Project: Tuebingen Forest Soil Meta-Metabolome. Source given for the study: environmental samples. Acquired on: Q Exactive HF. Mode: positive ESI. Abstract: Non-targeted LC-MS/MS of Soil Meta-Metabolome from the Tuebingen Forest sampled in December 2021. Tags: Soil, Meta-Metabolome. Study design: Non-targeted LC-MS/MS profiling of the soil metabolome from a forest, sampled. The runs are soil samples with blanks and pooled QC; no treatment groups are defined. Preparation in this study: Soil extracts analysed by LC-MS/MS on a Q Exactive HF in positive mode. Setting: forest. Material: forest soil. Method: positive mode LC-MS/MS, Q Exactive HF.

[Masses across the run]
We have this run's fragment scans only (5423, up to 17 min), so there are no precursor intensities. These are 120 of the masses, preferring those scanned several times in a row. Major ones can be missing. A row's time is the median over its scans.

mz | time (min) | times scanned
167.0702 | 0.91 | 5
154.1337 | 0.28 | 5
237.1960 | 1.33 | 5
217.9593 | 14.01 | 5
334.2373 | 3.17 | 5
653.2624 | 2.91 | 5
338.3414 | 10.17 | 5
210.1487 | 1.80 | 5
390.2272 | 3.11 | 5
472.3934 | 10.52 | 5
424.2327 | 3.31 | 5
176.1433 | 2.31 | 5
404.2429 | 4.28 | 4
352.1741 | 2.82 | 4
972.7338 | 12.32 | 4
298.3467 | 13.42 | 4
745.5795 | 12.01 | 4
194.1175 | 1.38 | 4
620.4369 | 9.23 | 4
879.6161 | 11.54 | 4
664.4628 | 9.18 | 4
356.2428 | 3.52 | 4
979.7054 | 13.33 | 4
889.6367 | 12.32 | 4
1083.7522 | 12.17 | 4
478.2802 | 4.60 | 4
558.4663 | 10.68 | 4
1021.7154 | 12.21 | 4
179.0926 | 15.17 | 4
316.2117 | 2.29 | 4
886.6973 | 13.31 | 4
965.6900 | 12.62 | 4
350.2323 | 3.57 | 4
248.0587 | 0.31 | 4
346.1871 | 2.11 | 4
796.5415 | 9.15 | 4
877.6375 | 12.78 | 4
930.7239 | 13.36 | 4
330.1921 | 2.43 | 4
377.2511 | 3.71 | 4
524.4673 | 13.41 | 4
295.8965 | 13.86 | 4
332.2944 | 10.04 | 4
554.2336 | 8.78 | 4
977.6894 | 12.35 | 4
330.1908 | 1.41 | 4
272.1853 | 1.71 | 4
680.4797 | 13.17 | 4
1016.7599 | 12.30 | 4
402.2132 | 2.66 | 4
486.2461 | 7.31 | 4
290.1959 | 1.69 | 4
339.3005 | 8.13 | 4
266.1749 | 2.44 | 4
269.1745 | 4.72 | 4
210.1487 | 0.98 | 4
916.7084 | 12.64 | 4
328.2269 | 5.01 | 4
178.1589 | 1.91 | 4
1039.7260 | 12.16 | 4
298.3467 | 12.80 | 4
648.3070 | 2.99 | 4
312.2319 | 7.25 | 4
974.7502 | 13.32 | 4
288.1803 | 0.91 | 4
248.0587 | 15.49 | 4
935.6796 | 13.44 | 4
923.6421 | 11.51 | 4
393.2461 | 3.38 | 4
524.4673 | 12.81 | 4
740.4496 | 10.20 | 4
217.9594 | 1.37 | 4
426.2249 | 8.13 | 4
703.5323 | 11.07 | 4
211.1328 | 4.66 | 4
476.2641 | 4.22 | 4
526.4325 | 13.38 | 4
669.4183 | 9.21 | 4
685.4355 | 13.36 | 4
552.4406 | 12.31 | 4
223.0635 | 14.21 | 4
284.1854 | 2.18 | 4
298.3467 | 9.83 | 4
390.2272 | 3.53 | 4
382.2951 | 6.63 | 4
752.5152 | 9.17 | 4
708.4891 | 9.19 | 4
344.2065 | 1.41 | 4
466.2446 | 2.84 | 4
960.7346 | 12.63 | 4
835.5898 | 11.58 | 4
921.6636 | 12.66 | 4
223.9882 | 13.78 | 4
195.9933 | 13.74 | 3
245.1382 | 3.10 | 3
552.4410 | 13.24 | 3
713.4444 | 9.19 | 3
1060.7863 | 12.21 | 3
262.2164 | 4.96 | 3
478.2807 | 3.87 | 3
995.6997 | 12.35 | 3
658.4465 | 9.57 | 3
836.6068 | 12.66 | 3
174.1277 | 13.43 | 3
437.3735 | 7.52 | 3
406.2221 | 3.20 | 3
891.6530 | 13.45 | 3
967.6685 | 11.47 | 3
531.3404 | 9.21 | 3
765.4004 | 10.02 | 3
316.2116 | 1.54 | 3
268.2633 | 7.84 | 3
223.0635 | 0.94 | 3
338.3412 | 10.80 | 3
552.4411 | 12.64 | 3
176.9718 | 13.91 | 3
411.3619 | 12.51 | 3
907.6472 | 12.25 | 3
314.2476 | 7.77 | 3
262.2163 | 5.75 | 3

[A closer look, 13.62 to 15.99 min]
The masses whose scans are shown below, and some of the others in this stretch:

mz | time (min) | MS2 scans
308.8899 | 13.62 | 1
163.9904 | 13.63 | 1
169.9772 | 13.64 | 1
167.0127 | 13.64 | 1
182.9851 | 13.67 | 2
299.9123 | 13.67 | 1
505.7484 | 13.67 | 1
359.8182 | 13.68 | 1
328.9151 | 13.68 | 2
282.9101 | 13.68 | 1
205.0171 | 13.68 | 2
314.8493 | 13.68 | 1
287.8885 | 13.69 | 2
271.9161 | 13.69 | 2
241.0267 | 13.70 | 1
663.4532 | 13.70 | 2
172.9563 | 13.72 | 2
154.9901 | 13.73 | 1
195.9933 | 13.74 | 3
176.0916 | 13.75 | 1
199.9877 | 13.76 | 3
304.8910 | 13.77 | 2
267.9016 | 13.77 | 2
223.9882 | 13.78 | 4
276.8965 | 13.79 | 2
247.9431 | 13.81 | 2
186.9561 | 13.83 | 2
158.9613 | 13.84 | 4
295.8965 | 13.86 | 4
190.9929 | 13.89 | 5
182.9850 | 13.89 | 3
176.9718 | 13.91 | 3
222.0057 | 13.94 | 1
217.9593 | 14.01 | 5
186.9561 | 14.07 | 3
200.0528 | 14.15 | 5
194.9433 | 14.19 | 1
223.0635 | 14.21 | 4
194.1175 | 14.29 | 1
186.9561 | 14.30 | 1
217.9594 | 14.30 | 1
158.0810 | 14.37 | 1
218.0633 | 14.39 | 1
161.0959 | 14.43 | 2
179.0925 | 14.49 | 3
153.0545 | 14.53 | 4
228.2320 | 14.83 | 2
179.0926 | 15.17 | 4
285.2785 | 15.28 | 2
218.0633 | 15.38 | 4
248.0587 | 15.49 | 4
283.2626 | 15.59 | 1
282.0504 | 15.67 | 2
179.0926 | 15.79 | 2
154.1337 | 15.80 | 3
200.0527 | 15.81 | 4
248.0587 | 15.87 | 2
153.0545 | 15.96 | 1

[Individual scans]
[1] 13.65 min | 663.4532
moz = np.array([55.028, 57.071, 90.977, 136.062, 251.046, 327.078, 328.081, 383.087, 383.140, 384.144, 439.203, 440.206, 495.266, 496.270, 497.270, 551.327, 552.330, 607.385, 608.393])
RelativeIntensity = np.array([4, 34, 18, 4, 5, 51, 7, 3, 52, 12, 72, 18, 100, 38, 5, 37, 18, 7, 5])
Likely Tris(2,4-di-tert-butylphenyl)phosphate, CC(C)(C)c1ccc(OP(=O)(Oc2ccc(C(C)(C)C)cc2C(C)(C)C)Oc2ccc(C(C)(C)C)cc2C(C)(C)C)c(C(C)(C)C)c1 or a close isomer (C42H63O4P, [M+H]+). Estimated probability 0.77.
Annotated peaks:
  495.266 = C30H40O4P+
  439.203 = C26H32O4P+
  383.140 = C22H24O4P+
  327.078 = C18H16O4P+
  251.046 = C12H12O4P+
  57.071 = C4H9+
Candidates for C42H63O4P [M+H]+, with the chance of each:
  Tris(2,4-di-tert-butylphenyl)phosphate, CC(C)(C)c1ccc(OP(=O)(Oc2ccc(C(C)(C)C)cc2C(C)(C)C)Oc2ccc(C(C)(C)C)cc2C(C)(C)C)c(C(C)(C)C)c1, p=0.45
  other, p=0.55

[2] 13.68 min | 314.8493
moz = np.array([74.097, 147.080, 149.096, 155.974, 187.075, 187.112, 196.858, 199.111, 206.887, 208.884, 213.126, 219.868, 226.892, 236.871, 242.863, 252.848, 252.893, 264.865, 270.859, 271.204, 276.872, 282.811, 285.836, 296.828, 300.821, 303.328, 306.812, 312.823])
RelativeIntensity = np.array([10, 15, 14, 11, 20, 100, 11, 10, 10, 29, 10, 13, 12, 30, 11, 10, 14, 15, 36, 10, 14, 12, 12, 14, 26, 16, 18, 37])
Likely inorganic or metal-containing ion. Estimated probability 0.65.

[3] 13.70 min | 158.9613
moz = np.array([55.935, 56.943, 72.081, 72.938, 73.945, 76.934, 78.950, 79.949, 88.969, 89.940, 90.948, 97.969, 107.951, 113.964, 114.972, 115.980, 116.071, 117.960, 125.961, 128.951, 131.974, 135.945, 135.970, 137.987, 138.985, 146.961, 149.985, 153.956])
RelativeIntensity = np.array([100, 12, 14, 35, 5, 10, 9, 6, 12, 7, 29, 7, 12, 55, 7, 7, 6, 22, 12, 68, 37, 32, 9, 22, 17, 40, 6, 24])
Likely salt cluster ion. Estimated probability 0.80.

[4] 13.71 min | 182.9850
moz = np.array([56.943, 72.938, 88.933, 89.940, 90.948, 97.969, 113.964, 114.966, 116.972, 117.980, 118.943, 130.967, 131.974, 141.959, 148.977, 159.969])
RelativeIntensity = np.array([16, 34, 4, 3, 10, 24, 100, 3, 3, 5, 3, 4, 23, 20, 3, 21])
Likely inorganic or metal-containing ion. Estimated probability 0.80.

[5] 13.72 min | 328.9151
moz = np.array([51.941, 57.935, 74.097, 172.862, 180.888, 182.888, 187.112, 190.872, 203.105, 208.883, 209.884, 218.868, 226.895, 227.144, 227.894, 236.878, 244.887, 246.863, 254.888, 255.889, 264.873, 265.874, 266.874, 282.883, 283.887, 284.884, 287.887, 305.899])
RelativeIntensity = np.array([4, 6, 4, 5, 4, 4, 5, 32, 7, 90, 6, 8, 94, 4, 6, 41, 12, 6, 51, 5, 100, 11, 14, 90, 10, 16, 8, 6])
Likely inorganic or metal-containing ion. Estimated probability 0.80.

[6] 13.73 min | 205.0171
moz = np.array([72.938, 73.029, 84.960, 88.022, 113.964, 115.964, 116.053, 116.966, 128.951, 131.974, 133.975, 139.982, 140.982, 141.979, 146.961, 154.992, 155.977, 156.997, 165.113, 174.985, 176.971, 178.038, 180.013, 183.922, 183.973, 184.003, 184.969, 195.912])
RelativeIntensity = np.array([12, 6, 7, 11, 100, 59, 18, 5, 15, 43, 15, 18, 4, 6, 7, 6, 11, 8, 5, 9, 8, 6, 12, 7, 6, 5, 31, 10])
Likely inorganic or metal-containing ion. Estimated probability 0.80.

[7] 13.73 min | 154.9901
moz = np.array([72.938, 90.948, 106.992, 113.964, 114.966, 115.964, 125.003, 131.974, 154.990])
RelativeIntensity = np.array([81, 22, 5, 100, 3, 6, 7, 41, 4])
Likely inorganic or metal-containing ion. Estimated probability 0.80.

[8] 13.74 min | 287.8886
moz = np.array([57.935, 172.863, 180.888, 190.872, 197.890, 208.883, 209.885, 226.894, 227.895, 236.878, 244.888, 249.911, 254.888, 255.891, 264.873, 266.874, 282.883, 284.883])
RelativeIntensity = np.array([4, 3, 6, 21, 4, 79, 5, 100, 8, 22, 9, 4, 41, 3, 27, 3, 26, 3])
Likely inorganic or metal-containing ion. Estimated probability 0.80.

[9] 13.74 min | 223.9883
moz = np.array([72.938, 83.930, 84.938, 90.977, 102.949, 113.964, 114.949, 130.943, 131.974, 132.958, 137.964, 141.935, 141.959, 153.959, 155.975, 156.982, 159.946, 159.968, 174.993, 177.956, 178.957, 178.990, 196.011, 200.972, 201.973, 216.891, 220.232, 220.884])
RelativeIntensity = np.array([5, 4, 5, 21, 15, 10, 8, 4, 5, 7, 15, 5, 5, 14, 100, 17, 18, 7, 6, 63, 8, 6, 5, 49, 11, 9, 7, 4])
Likely inorganic or metal-containing ion. Estimated probability 0.80.

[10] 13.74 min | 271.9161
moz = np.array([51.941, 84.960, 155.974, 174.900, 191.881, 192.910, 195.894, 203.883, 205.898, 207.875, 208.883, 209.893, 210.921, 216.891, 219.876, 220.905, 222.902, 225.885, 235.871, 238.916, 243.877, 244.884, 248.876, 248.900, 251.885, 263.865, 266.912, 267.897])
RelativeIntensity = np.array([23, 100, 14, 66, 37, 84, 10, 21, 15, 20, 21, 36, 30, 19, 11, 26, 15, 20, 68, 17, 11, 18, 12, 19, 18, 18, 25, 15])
Likely inorganic or metal-containing ion. Estimated probability 0.80.

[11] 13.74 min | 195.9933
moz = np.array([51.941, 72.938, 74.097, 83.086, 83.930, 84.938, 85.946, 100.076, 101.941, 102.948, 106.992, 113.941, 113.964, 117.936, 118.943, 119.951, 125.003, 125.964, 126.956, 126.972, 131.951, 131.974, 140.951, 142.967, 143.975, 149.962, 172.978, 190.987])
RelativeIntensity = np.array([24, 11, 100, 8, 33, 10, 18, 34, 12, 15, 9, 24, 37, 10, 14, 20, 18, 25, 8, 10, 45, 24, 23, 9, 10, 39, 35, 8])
Likely inorganic or metal-containing ion. Estimated probability 0.80.

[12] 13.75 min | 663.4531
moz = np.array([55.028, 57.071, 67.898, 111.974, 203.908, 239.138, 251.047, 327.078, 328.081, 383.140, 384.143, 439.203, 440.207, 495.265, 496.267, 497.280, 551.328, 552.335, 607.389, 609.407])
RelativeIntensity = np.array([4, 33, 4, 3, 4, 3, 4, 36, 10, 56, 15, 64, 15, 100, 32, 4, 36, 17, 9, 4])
[M+H]+ of C42H63O4P, probably Tris(2,4-di-tert-butylphenyl)phosphate, CC(C)(C)c1ccc(OP(=O)(Oc2ccc(C(C)(C)C)cc2C(C)(C)C)Oc2ccc(C(C)(C)C)cc2C(C)(C)C)c(C(C)(C)C)c1. Estimated probability 0.81.
Annotated peaks:
  551.328 = C34H48O4P+
  495.265 = C30H40O4P+
  439.203 = C26H32O4P+
  327.078 = C18H16O4P+
  251.047 = C12H12O4P+
  57.071 = C4H9+ from *C(C)(C)C
Candidates for C42H63O4P [M+H]+, with the chance of each:
  Tris(2,4-di-tert-butylphenyl)phosphate, CC(C)(C)c1ccc(OP(=O)(Oc2ccc(C(C)(C)C)cc2C(C)(C)C)Oc2ccc(C(C)(C)C)cc2C(C)(C)C)c(C(C)(C)C)c1, p=0.81
  other, p=0.19

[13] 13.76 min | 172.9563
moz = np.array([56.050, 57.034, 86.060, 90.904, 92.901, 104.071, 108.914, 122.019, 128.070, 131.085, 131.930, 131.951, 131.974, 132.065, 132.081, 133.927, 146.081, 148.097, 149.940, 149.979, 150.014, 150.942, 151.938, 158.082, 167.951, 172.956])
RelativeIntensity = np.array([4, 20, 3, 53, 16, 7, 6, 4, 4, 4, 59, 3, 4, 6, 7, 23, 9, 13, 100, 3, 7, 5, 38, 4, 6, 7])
Likely inorganic or metal-containing ion. Estimated probability 0.80.

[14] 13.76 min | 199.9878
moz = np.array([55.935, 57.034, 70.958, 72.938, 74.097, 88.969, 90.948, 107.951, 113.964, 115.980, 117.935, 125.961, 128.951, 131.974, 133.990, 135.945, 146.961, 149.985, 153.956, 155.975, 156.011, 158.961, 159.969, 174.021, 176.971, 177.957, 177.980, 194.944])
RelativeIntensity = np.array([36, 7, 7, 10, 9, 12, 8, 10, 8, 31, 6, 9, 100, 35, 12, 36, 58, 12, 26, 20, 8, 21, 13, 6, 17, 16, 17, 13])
Likely inorganic or metal-containing ion. Estimated probability 0.80.

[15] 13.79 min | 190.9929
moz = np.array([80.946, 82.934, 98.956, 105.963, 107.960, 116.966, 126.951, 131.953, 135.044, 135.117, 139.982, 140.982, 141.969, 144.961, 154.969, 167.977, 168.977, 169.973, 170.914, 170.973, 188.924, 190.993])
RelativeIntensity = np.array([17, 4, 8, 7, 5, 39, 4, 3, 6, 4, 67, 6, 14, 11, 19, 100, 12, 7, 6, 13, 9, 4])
Likely inorganic or metal-containing ion. Estimated probability 0.80.

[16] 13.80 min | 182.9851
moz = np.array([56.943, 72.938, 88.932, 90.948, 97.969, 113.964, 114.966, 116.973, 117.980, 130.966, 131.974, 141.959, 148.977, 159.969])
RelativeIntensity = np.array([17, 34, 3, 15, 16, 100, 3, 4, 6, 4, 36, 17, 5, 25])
Likely inorganic or metal-containing ion. Estimated probability 0.80.

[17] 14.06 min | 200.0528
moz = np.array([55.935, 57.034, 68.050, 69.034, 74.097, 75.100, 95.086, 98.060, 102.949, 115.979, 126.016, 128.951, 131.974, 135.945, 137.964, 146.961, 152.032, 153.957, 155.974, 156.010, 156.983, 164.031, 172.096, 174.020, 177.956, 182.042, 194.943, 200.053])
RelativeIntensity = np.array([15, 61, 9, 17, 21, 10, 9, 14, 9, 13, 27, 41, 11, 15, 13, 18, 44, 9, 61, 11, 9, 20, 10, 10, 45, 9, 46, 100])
Precursor loses H2O to 182.042, 2 H2O to 164.031. Fragments with one fitting formula: 98.060 C5H8NO+, 69.034 C4H5O+.

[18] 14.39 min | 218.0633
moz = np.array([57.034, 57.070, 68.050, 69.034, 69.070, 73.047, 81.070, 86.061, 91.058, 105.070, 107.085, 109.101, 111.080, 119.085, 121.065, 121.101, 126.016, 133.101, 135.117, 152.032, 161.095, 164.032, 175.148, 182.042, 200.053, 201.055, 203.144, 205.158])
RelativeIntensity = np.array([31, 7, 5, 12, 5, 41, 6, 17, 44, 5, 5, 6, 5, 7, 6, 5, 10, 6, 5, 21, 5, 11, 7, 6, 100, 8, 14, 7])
The ion is C6H13NNaO6+. Another ion of the same compound would help confirm this. Estimated probability 0.97.
Annotated peaks:
  200.053 = C6H11NNaO5+
  126.016 = C3H5NNaO3+
  86.061 = C4H8NO+
  81.070 = C6H9+
  69.070 = C5H9+
  69.034 = C4H5O+
  68.050 = C4H6N+
  57.070 = C4H9+
  57.034 = C3H5O+

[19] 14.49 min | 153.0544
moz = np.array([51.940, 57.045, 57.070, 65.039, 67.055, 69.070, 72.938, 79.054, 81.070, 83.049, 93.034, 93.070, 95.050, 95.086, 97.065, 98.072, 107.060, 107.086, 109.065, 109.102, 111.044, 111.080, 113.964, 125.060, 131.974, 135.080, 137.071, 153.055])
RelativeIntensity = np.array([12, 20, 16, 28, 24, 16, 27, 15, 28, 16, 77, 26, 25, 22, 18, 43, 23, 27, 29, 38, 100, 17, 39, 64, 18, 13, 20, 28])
The ion is C8H9O3+. Estimated probability 1.00.
Annotated peaks:
  153.055 = precursor
  125.060 = C7H9O2+
  111.044 = C6H7O2+
  109.065 = C7H9O+
  97.065 = C6H9O+
  95.050 = C6H7O+
  93.034 = C6H5O+
  83.049 = C5H7O+
  81.070 = C6H9+
  79.054 = C6H7+
  69.070 = C5H9+
  67.055 = C5H7+
  65.039 = C5H5+

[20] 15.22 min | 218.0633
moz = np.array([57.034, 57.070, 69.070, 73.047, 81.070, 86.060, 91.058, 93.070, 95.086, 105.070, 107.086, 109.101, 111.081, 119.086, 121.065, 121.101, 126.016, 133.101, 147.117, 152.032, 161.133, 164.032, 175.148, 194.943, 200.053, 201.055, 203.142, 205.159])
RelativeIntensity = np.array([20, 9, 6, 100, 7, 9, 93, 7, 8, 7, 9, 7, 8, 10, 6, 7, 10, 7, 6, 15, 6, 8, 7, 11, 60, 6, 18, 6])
The ion is C6H13NNaO6+. Another ion of the same compound would help confirm this. Some main peaks are unassigned, so the spectrum may be mixed.

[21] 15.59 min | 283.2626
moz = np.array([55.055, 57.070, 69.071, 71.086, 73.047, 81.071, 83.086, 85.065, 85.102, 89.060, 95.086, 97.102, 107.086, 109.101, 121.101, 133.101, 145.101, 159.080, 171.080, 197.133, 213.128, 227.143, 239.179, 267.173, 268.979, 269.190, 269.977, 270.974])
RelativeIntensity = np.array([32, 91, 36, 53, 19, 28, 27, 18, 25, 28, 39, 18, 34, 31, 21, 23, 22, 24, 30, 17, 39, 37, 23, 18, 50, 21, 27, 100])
Best ion formula, uncertain: C18H35O2+. Estimated probability 0.87.
Annotated peaks:
  109.101 = C8H13+
  107.086 = C8H11+
  97.102 = C7H13+
  95.086 = C7H11+
  85.102 = C6H13+
  85.065 = C5H9O+
  83.086 = C6H11+
  81.071 = C6H9+
  71.086 = C5H11+
  69.071 = C5H9+
  57.070 = C4H9+
  55.055 = C4H7+

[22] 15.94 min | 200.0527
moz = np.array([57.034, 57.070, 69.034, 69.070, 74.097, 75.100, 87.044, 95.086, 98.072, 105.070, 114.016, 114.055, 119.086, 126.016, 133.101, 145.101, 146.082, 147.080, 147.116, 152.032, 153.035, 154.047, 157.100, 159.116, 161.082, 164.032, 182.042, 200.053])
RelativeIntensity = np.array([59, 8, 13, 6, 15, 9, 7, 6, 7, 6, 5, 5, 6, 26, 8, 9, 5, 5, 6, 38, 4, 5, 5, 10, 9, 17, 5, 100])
Precursor loses 2 H2O to 164.032. Fragments with one fitting formula: 114.055 C5H8NO2+, 87.044 C4H7O2+, 69.034 C4H5O+.

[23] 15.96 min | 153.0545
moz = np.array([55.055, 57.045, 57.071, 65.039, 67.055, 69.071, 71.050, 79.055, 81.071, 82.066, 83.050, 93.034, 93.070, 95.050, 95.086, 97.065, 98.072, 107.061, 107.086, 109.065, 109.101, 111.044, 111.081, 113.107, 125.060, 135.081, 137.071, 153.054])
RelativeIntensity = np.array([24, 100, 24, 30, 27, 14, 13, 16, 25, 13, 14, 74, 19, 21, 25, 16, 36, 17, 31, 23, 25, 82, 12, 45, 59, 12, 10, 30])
The ion is C8H9O3+. Estimated probability 1.00.
Annotated peaks:
  153.054 = precursor
  125.060 = C7H9O2+
  111.044 = C6H7O2+
  109.065 = C7H9O+
  97.065 = C6H9O+
  95.050 = C6H7O+
  93.034 = C6H5O+
  83.050 = C5H7O+
  81.071 = C6H9+
  79.055 = C6H7+
  71.050 = C4H7O+
  69.071 = C5H9+
  67.055 = C5H7+
  65.039 = C5H5+
  55.055 = C4H7+
Candidates for C8H8O3 [M+H]+, with the chance of each:
  Tetrahydrophthalic anhydride, O=C1OC(=O)C2CC=CCC12, p=0.10
  2,6,6a,6b-tetrahydro-1aH-oxireno[2,3-e][2]benzofuran-4-one, O=C1OCC2C1=CCC1OC12, p=0.04
  7-methylidene-3,9-dioxatricyclo[4.3.0.02,4]nonan-8-one, C=C1C(=O)OC2C1CC1OC12, p=0.04
  other, p=0.82

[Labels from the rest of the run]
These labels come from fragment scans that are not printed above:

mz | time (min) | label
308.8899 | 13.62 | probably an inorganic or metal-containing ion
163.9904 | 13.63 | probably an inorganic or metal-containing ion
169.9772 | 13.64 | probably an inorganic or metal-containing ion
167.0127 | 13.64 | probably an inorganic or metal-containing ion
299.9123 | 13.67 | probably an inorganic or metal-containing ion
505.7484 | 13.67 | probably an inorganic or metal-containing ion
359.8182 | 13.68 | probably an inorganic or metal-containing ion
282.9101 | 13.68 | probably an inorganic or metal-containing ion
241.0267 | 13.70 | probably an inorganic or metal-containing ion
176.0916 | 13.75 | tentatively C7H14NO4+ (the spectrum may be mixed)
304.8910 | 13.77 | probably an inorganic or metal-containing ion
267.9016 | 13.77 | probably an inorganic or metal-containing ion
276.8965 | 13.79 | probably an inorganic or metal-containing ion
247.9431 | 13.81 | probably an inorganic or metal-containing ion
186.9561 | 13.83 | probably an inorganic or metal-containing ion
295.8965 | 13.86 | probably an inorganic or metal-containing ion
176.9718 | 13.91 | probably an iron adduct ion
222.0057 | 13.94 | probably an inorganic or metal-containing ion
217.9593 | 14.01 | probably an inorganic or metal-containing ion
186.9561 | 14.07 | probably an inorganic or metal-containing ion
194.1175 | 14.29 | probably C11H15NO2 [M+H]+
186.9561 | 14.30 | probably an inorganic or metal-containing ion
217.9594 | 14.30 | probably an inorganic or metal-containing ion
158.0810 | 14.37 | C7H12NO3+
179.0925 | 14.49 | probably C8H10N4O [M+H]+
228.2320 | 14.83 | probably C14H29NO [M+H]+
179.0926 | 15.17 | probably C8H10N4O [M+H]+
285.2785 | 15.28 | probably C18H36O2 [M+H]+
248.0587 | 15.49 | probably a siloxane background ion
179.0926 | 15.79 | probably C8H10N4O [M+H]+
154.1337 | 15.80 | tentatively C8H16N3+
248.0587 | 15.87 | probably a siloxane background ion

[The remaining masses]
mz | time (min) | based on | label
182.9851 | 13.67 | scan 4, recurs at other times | probably an inorganic or metal-containing ion (perhaps background, or a peak's tail)
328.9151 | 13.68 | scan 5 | probably an inorganic or metal-containing ion
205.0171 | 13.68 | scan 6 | probably an inorganic or metal-containing ion
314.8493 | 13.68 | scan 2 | probably an inorganic or metal-containing ion
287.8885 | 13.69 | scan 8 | probably an inorganic or metal-containing ion
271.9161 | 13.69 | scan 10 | probably an inorganic or metal-containing ion
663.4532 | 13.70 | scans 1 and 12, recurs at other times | likely Tris(2,4-di-tert-butylphenyl)phosphate or an isomer, C42H63O4P [M+H]+, usually a lab contaminant (perhaps background, or a peak's tail)
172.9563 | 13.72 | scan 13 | probably an inorganic or metal-containing ion
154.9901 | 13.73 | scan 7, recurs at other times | probably an inorganic or metal-containing ion (perhaps background, or a peak's tail)
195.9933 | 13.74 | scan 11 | probably an inorganic or metal-containing ion
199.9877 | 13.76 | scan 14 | probably an inorganic or metal-containing ion
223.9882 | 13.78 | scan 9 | probably an inorganic or metal-containing ion
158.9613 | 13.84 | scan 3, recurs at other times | probably a salt cluster ion (perhaps background, or a peak's tail)
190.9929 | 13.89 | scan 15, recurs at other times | probably an inorganic or metal-containing ion (perhaps background, or a peak's tail)
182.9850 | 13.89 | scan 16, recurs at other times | probably an inorganic or metal-containing ion (perhaps background, or a peak's tail)
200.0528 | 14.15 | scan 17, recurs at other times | not assigned (perhaps background, or a peak's tail)
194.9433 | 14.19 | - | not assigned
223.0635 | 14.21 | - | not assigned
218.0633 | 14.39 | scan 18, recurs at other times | probably C6H13NNaO6+ (perhaps background, or a peak's tail)
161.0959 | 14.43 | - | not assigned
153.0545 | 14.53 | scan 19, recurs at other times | C8H9O3+ (perhaps background, or a peak's tail)
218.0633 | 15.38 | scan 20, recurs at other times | probably C6H13NNaO6+ (the spectrum may be mixed) (perhaps background, or a peak's tail)
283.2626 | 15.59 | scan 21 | tentatively C18H35O2+
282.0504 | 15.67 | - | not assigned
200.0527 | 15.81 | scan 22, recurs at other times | not assigned (perhaps background, or a peak's tail)
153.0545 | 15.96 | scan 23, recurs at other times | C8H9O3+ (perhaps background, or a peak's tail)